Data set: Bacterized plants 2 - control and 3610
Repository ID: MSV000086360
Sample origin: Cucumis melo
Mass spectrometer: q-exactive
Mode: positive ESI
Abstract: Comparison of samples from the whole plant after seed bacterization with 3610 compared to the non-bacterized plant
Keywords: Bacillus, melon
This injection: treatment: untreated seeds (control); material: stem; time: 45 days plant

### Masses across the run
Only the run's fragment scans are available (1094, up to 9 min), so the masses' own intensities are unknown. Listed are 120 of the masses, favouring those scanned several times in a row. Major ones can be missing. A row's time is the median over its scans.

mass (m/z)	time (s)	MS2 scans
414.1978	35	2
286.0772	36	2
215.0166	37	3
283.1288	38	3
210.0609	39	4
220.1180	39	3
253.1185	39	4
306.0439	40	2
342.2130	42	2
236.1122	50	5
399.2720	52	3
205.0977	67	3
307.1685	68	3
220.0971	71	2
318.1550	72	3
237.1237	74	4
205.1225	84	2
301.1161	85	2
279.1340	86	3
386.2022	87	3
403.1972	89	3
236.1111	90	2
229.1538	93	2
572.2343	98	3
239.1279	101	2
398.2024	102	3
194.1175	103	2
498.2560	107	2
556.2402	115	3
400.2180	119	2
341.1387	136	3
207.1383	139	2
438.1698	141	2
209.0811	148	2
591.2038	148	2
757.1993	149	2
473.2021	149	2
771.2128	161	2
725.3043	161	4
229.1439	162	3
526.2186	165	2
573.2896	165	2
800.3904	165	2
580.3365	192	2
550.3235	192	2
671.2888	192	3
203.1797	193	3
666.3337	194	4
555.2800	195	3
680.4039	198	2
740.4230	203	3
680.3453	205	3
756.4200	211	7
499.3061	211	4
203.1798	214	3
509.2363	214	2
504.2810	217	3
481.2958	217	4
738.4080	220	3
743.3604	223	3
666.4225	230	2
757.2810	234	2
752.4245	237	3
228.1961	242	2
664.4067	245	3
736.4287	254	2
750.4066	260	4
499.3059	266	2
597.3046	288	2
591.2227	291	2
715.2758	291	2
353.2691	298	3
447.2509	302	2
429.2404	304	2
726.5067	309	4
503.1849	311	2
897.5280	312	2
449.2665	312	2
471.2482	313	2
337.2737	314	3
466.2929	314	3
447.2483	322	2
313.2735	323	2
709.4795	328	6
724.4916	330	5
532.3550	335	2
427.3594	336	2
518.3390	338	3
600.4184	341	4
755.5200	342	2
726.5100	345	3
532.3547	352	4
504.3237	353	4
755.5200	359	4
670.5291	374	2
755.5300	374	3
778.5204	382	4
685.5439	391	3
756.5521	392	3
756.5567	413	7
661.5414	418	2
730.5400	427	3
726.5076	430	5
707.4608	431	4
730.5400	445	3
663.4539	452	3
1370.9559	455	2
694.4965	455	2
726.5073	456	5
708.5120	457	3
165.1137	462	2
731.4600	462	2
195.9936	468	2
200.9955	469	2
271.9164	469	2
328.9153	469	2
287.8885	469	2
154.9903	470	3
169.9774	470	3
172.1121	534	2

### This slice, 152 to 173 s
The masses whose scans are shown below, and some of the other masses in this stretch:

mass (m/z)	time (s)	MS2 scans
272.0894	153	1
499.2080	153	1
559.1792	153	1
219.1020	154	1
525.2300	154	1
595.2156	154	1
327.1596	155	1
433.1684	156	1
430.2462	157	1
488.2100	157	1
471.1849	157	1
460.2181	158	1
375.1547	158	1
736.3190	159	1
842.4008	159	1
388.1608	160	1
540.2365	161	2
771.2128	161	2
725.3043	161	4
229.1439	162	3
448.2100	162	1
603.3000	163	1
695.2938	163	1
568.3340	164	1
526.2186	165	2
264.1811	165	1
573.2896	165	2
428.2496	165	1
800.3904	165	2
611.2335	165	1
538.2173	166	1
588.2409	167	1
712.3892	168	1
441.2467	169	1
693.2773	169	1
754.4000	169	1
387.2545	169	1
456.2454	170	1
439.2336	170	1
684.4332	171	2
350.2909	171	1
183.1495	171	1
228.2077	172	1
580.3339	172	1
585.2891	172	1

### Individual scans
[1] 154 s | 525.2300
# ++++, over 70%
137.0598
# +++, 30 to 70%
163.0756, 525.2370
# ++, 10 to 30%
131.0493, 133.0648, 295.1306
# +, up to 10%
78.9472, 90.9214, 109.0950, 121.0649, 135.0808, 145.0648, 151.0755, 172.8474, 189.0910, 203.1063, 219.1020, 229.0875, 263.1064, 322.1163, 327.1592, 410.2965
Tentatively Secoisolariciresinol monoglucoside, COc1cc(CC(CO)C(COC2OC(CO)C(O)C(O)C2O)Cc2ccc(O)c(OC)c2)ccc1O or a related isomer (C26H36O11, [M+H]+). (p = 0.50). Class: Lignan glycosides.
Peak formulas, by exact mass: 525.2370 precursor; 327.1592 C20H23O4+; 203.1063 C13H15O2+; 163.0756 C10H11O2+; 151.0755 C9H11O2+; 137.0598 C8H9O2+; 133.0648 C9H9O+; 131.0493 C9H7O+
Structure candidates for C26H36O11 [M+H]+, most likely first: 0.27 Secoisolariciresinol monoglucoside, COc1cc(CC(CO)C(COC2OC(CO)C(O)C(O)C2O)Cc2ccc(O)c(OC)c2)ccc1O; 0.73 something else

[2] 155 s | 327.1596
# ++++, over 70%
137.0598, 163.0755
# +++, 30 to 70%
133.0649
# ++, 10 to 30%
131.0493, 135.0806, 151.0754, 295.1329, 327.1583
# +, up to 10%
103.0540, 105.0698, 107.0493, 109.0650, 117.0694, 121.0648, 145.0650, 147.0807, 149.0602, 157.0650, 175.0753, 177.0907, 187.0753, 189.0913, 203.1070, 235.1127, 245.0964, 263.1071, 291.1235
Ion formula C20H23O4+; adduct and structure open. (p = 1.00).
Peak formulas, by exact mass: 327.1583 precursor; 295.1329 C19H19O3+; 263.1071 C18H15O2+; 175.0753 C11H11O2+; 163.0755 C10H11O2+; 151.0754 C9H11O2+; 145.0650 C10H9O+; 137.0598 C8H9O2+; 135.0806 C9H11O+; 133.0649 C9H9O+; 131.0493 C9H7O+; 121.0648 C8H9O+; 103.0540 C8H7+

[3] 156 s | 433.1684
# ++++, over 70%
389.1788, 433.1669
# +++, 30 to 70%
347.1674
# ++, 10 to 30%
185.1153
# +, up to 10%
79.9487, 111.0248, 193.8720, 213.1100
Likely formula C17H30O11 ([M+Na]+, ion C17H30NaO11+). (p = 0.97).
Peak formulas, by exact mass: 433.1669 precursor; 389.1788 C16H30NaO9+; 347.1674 C14H28NaO8+; 185.1153 C8H18NaO3+

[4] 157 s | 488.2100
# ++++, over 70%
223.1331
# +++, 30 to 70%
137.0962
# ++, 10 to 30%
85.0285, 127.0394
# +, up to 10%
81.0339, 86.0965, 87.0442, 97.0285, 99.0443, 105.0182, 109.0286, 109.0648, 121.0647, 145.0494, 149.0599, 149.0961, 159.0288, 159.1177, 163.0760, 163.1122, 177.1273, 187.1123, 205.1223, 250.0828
Likely formula C22H30O11 ([M+NH4]+, ion C22H34NO11+). (p = 0.97).
Peak formulas, by exact mass: 223.1331 C13H19O3+; 177.1273 C12H17O+; 145.0494 C6H9O4+; 137.0962 C9H13O+; 127.0394 C6H7O3+; 121.0647 C8H9O+; 109.0648 C7H9O+; 109.0286 C6H5O2+; 97.0285 C5H5O2+; 87.0442 C4H7O2+; 85.0285 C4H5O2+

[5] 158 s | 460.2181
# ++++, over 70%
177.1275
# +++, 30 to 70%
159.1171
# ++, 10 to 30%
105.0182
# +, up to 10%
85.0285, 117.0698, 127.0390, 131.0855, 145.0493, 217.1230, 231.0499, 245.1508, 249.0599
Level 4: C21H30O10 | [M+NH4]+.
Peak formulas, by exact mass: 249.0599 C9H13O8+; 231.0499 C9H11O7+; 177.1275 C12H17O+; 159.1171 C12H15+; 131.0855 C10H11+; 127.0390 C6H7O3+; 105.0182 C3H5O4+; 85.0285 C4H5O2+

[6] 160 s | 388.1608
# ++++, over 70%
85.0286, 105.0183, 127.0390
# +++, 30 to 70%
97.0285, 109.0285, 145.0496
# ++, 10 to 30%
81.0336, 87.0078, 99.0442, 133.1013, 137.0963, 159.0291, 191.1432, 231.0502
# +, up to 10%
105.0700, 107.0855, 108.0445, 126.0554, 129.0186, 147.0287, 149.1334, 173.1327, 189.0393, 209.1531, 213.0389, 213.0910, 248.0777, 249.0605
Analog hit: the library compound | Cc1cc(OC2OC(COC(=O)CC(=O)O)C(O)C(O)C2O)c(C(C)C)cc1O | [M+NH4]+ | delta -44.0262 | -C2H4O. Ion C17H26NO9+, neutral C17H22O9. The scaffold is a hypothesis.
Peak formulas, by exact mass: 231.0502 C9H11O7+; 213.0389 C9H9O6+; 189.0393 C7H9O6+; 159.0291 C6H7O5+; 147.0287 C5H7O5+; 145.0496 C6H9O4+; 129.0186 C5H5O4+; 127.0390 C6H7O3+; 126.0554 C6H8NO2+; 109.0285 C6H5O2+; 108.0445 C6H6NO+; 105.0700 C8H9+; 105.0183 C3H5O4+; 99.0442 C5H7O2+; 97.0285 C5H5O2+; 87.0078 C3H3O3+; 85.0286 C4H5O2+; 81.0336 C5H5O+

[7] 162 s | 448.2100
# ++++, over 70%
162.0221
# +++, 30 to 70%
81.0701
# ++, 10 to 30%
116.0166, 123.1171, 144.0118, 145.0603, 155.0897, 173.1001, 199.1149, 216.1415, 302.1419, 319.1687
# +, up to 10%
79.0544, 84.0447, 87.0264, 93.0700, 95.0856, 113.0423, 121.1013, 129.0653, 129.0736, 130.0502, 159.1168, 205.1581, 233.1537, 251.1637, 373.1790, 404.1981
Likely formula C19H33N3O7S ([M+H]+, ion C19H34N3O7S+). (p = 0.99).
Peak formulas, by exact mass: 373.1790 C17H29N2O5S+; 319.1687 C14H27N2O4S+; 302.1419 C14H24NO4S+; 251.1637 C15H23O3+; 216.1415 C11H22NOS+; 199.1149 C11H19OS+; 173.1001 C9H17OS+; 162.0221 C5H8NO3S+; 155.0897 C9H15S+; 145.0603 C5H9N2O3+; 144.0118 C5H6NO2S+; 129.0736 C7H13S+; 123.1171 C9H15+; 121.1013 C9H13+; 116.0166 C4H6NOS+; 113.0423 C6H9S+; 93.0700 C7H9+; 81.0701 C6H9+
Structure candidates for C19H33N3O7S [M+H]+, most likely first: 0.43 CCCCCCC(CC=O)SCC(NC(=O)CCC(N)C(=O)O)C(=O)NCC(=O)O; 0.57 something else

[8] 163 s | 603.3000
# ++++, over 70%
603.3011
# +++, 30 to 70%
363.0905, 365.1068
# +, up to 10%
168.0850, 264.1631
Likely formula C27H48O13 ([M+Na]+, ion C27H48NaO13+). (p = 0.91)

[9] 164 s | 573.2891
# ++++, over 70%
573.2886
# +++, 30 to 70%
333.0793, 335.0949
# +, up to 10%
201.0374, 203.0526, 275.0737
Likely formula C26H46O12 ([M+Na]+, ion C26H46NaO12+). (p = 0.99).
Peak formulas, by exact mass: 573.2886 precursor; 335.0949 C11H20NaO10+; 333.0793 C11H18NaO10+

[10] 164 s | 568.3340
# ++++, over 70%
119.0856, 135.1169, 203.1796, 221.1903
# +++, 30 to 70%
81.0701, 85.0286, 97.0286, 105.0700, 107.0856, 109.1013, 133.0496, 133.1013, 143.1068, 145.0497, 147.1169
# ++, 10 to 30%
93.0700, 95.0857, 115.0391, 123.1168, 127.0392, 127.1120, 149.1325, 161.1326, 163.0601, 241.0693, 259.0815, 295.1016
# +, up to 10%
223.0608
Comes out with scan 9, and the two masses fit one molecule, C26H46O12, as [M+Na]+ there and [M+NH4]+ here. That would make the ion C26H50NO12+.
Peak formulas, by exact mass: 295.1016 C11H19O9+; 259.0815 C11H15O7+; 223.0608 C11H11O5+; 221.1903 C15H25O+; 203.1796 C15H23+; 163.0601 C6H11O5+; 161.1326 C12H17+; 149.1325 C11H17+; 147.1169 C11H15+; 145.0497 C6H9O4+; 143.1068 C8H15O2+; 135.1169 C10H15+; 133.1013 C10H13+; 133.0496 C5H9O4+; 127.1120 C8H15O+; 127.0392 C6H7O3+; 123.1168 C9H15+; 119.0856 C9H11+; 115.0391 C5H7O3+; 109.1013 C8H13+; 107.0856 C8H11+; 105.0700 C8H9+; 97.0286 C5H5O2+; 95.0857 C7H11+; 93.0700 C7H9+; 85.0286 C4H5O2+; 81.0701 C6H9+

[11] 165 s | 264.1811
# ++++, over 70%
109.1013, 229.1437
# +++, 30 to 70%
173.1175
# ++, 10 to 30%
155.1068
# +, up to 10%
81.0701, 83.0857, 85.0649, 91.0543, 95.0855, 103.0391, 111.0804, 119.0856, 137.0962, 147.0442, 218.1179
Tentatively the lipid MG 9:1;O (C12H22O5, [M+NH4]+). (p = 0.57).
Peak formulas, by exact mass: 229.1437 C12H21O4+; 173.1175 C9H17O3+; 155.1068 C9H15O2+; 137.0962 C9H13O+; 119.0856 C9H11+; 109.1013 C8H13+

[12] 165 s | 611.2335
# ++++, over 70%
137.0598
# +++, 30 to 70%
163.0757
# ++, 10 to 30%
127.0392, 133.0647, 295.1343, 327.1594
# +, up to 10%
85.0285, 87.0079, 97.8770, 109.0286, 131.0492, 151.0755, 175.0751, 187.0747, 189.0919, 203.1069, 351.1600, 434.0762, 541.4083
Likely formula C29H38O14 ([M+H]+, ion C29H39O14+). (p = 0.93). Class: Lignan glycosides.
Peak formulas, by exact mass: 351.1600 C22H23O4+; 327.1594 C20H23O4+; 295.1343 C19H19O3+; 203.1069 C13H15O2+; 189.0919 C12H13O2+; 175.0751 C11H11O2+; 163.0757 C10H11O2+; 151.0755 C9H11O2+; 137.0598 C8H9O2+; 133.0647 C9H9O+; 131.0492 C9H7O+; 127.0392 C6H7O3+; 109.0286 C6H5O2+; 85.0285 C4H5O2+
Structure candidates for C29H38O14 [M+H]+, most likely first: 0.18 COc1cc(CC(CO)C(COC2OC(COC(=O)CC(=O)O)C(O)C(O)C2O)Cc2ccc(O)c(OC)c2)ccc1O (in silico); 0.82 something else

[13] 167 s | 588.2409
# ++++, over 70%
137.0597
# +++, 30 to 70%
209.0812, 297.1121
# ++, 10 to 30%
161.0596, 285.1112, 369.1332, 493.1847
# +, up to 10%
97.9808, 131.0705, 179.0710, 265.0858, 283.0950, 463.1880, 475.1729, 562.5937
Likely formula C30H34O11 ([M+NH4]+, ion C30H38NO11+). (p = 0.99).
Peak formulas, by exact mass: 493.1847 C28H29O8+; 475.1729 C28H27O7+; 369.1332 C21H21O6+; 297.1121 C18H17O4+; 285.1112 C17H17O4+; 265.0858 C17H13O3+; 209.0812 C11H13O4+; 179.0710 C10H11O3+; 161.0596 C10H9O2+; 137.0597 C8H9O2+; 131.0705 C6H11O3+

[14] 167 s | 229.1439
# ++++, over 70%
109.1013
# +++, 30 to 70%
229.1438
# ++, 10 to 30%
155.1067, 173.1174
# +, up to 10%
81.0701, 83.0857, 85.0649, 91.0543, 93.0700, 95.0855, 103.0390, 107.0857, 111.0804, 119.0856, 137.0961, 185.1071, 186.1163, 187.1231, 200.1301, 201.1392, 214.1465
Elutes with scan 11, and the two masses fit one molecule, C12H22O5, as [M+NH4]+ there and [M+H-H2O]+ here. That would make the ion C12H21O4+.
Peak formulas, by exact mass: 229.1438 precursor; 173.1174 C9H17O3+; 155.1067 C9H15O2+; 137.0961 C9H13O+; 119.0856 C9H11+; 111.0804 C7H11O+; 109.1013 C8H13+; 95.0855 C7H11+; 91.0543 C7H7+; 83.0857 C6H11+; 81.0701 C6H9+

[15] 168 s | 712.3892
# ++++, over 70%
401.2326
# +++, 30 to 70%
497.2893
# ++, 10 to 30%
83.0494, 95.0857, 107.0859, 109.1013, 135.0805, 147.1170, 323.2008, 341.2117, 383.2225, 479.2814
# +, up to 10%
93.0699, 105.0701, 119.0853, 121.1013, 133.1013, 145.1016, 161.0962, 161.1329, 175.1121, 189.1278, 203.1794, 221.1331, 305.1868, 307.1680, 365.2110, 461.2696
Likely formula C36H54O13 ([M+NH4]+, ion C36H58NO13+). (p = 0.93). Class: Steroids and steroid derivatives.
Peak formulas, by exact mass: 401.2326 C24H33O5+; 383.2225 C24H31O4+; 365.2110 C24H29O3+; 341.2117 C22H29O3+; 323.2008 C22H27O2+; 307.1680 C21H23O2+; 221.1331 C17H17+; 203.1794 C15H23+; 189.1278 C13H17O+; 175.1121 C12H15O+; 161.1329 C12H17+; 161.0962 C11H13O+; 147.1170 C11H15+; 145.1016 C11H13+; 135.0805 C9H11O+; 133.1013 C10H13+; 121.1013 C9H13+; 119.0853 C9H11+; 109.1013 C8H13+; 107.0859 C8H11+; 105.0701 C8H9+; 95.0857 C7H11+; 93.0699 C7H9+; 83.0494 C5H7O+

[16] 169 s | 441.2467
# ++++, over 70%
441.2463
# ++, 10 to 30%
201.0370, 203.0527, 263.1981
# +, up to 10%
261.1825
Likely formula C21H38O8 ([M+Na]+, ion C21H38NaO8+). (p = 0.99).
Peak formulas, by exact mass: 441.2463 precursor; 263.1981 C15H28NaO2+; 261.1825 C15H26NaO2+; 203.0527 C6H12NaO6+; 201.0370 C6H10NaO6+

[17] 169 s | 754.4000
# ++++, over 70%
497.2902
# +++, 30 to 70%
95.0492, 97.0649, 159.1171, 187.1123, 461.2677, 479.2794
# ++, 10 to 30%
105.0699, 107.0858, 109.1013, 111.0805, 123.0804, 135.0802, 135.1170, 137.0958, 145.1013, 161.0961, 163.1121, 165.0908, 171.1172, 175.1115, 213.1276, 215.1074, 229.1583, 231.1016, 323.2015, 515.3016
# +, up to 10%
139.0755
Ion formula probably C38H60NO14+. (p = 0.76).
Peak formulas, by exact mass: 515.3016 C30H43O7+; 497.2902 C30H41O6+; 323.2015 C22H27O2+; 231.1016 C14H15O3+; 229.1583 C16H21O+; 215.1074 C14H15O2+; 213.1276 C15H17O+; 187.1123 C13H15O+; 175.1115 C12H15O+; 171.1172 C13H15+; 165.0908 C10H13O2+; 163.1121 C11H15O+; 161.0961 C11H13O+; 159.1171 C12H15+; 145.1013 C11H13+; 139.0755 C8H11O2+; 137.0958 C9H13O+; 135.1170 C10H15+; 135.0802 C9H11O+; 123.0804 C8H11O+; 111.0805 C7H11O+; 109.1013 C8H13+; 107.0858 C8H11+; 105.0699 C8H9+; 97.0649 C6H9O+; 95.0492 C6H7O+

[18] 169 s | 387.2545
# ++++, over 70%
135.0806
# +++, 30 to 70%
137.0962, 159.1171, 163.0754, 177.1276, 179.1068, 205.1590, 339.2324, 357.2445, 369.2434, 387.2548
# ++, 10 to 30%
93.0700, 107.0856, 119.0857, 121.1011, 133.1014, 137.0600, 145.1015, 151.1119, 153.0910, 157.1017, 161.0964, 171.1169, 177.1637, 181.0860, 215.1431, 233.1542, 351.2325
Ion formula C24H35O4+; adduct and structure open. (p = 0.99).
Peak formulas, by exact mass: 387.2548 precursor; 369.2434 C24H33O3+; 357.2445 C23H33O3+; 351.2325 C24H31O2+; 339.2324 C23H31O2+; 233.1542 C15H21O2+; 215.1431 C15H19O+; 205.1590 C14H21O+; 181.0860 C10H13O3+; 179.1068 C11H15O2+; 177.1637 C13H21+; 177.1276 C12H17O+; 171.1169 C13H15+; 163.0754 C10H11O2+; 161.0964 C11H13O+; 159.1171 C12H15+; 157.1017 C12H13+; 153.0910 C9H13O2+; 151.1119 C10H15O+; 145.1015 C11H13+; 137.0962 C9H13O+; 137.0600 C8H9O2+; 135.0806 C9H11O+; 133.1014 C10H13+; 121.1011 C9H13+; 119.0857 C9H11+; 107.0856 C8H11+; 93.0700 C7H9+

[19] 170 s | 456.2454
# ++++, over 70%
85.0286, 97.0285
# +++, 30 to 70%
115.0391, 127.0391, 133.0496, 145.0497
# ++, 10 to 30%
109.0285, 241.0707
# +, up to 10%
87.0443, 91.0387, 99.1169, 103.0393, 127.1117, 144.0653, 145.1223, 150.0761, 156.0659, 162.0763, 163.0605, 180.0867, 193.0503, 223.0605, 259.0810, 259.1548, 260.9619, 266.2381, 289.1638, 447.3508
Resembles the [M+NH4]+ spectrum of 3-Hexenylvicianoside (CCC=CCCOC1OC(COC2OCC(O)C(O)C2O)C(O)C(O)C1O, m/z 412.2177); the precursor differs by +C2H4O. That gives C19H34O11 ([M+NH4]+). The link is tentative.
Peak formulas, by exact mass: 289.1638 C14H25O6+; 259.1548 C13H23O5+; 241.0707 C11H13O6+; 223.0605 C11H11O5+; 193.0503 C10H9O4+; 163.0605 C6H11O5+; 150.0761 C5H12NO4+; 145.1223 C8H17O2+; 145.0497 C6H9O4+; 133.0496 C5H9O4+; 127.1117 C8H15O+; 127.0391 C6H7O3+; 115.0391 C5H7O3+; 109.0285 C6H5O2+; 103.0393 C4H7O3+; 97.0285 C5H5O2+; 91.0387 C3H7O3+; 85.0286 C4H5O2+

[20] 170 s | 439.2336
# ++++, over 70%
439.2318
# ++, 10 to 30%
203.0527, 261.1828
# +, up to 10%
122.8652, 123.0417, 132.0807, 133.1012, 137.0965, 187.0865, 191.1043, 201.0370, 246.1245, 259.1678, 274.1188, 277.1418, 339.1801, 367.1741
Likely formula C21H36O8 ([M+Na]+, ion C21H36NaO8+). (p = 0.96). Class: Prenol lipids.
Peak formulas, by exact mass: 439.2318 precursor; 339.1801 C18H27O6+; 277.1418 C14H22NaO4+; 261.1828 C15H26NaO2+; 259.1678 C15H24NaO2+; 203.0527 C6H12NaO6+; 201.0370 C6H10NaO6+; 191.1043 C10H16NaO2+

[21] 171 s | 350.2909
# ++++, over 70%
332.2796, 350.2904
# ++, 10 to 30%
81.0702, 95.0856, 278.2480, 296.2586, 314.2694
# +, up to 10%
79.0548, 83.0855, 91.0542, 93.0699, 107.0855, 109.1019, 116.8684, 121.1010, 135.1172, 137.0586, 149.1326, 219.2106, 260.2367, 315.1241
Likely formula C18H39NO5 ([M+H]+, ion C18H40NO5+). (p = 0.98).
Peak formulas, by exact mass: 350.2904 precursor; 332.2796 C18H38NO4+; 314.2694 C18H36NO3+; 296.2586 C18H34NO2+; 278.2480 C18H32NO+; 260.2367 C18H30N+; 149.1326 C11H17+; 135.1172 C10H15+; 121.1010 C9H13+; 95.0856 C7H11+; 93.0699 C7H9+; 83.0855 C6H11+; 81.0702 C6H9+

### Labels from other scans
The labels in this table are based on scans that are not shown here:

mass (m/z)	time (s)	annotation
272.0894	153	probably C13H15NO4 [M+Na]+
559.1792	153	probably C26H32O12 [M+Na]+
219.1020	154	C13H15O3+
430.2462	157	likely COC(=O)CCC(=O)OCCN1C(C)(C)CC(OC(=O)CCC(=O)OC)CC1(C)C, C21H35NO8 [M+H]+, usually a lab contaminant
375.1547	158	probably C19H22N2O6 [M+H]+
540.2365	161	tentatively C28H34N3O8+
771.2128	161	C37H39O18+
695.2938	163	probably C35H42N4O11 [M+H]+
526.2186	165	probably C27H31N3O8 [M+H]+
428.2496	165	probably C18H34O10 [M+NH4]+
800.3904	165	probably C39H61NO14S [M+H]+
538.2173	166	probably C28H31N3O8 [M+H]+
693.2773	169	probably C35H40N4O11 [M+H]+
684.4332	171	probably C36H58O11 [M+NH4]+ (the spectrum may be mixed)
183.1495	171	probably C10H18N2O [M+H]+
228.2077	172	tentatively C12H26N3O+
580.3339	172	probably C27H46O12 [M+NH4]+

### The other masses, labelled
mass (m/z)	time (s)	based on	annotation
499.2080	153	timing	probably [2M+H]+ of the molecule that gives 272.0894 (C13H15NO4)
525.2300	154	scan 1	tentatively Secoisolariciresinol monoglucoside or an isomer, C26H36O11 [M+H]+
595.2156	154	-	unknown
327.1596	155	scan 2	C20H23O4+
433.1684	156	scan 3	probably C17H30O11 [M+Na]+
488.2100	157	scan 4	probably C22H30O11 [M+NH4]+
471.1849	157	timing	probably [M+H]+ of the molecule that gives 488.2100 (C22H30O11)
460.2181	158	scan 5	probably C21H30O10 [M+NH4]+
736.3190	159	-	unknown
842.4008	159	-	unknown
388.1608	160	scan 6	probably C17H22O9 [M+NH4]+
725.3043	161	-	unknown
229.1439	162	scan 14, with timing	probably [M+H-H2O]+ of the molecule that gives 264.1811 (tentatively MG 9:1;O)
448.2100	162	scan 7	probably C19H33N3O7S [M+H]+
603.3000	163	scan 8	probably C27H48O13 [M+Na]+
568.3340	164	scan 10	probably C26H46O12 [M+NH4]+
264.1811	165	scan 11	tentatively MG 9:1;O, C12H22O5 [M+NH4]+
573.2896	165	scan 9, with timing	probably [M+Na]+ of the molecule that gives 568.3340 (C26H46O12)
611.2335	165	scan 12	probably C29H38O14 [M+H]+
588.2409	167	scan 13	probably C30H34O11 [M+NH4]+
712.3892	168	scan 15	probably C36H54O13 [M+NH4]+
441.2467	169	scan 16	probably C21H38O8 [M+Na]+
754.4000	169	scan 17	tentatively C38H60NO14+
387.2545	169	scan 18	C24H35O4+
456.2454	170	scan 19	probably C19H34O11 [M+NH4]+
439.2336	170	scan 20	probably C21H36O8 [M+Na]+
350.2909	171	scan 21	probably C18H39NO5 [M+H]+
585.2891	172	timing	probably [M+Na]+ of the molecule that gives 580.3339 (C27H46O12)

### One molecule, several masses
- At 153 s, 2 masses probably come from one molecule, C13H15NO4: 272.0894 [M+Na]+ and 499.2080 [2M+H]+.
- At 157 s, 2 masses probably come from one molecule, C22H30O11: 488.2100 [M+NH4]+ and 471.1849 [M+H]+.
- At 164 s, 2 masses probably come from one molecule, C26H46O12: 568.3340 [M+NH4]+ and 573.2896 [M+Na]+.
- At 165 s, 2 masses probably come from one molecule, tentatively MG 9:1;O (C12H22O5): 264.1811 [M+NH4]+ and 229.1439 [M+H-H2O]+.
- At 172 s, 2 masses probably come from one molecule, C27H46O12: 580.3339 [M+NH4]+ and 585.2891 [M+Na]+.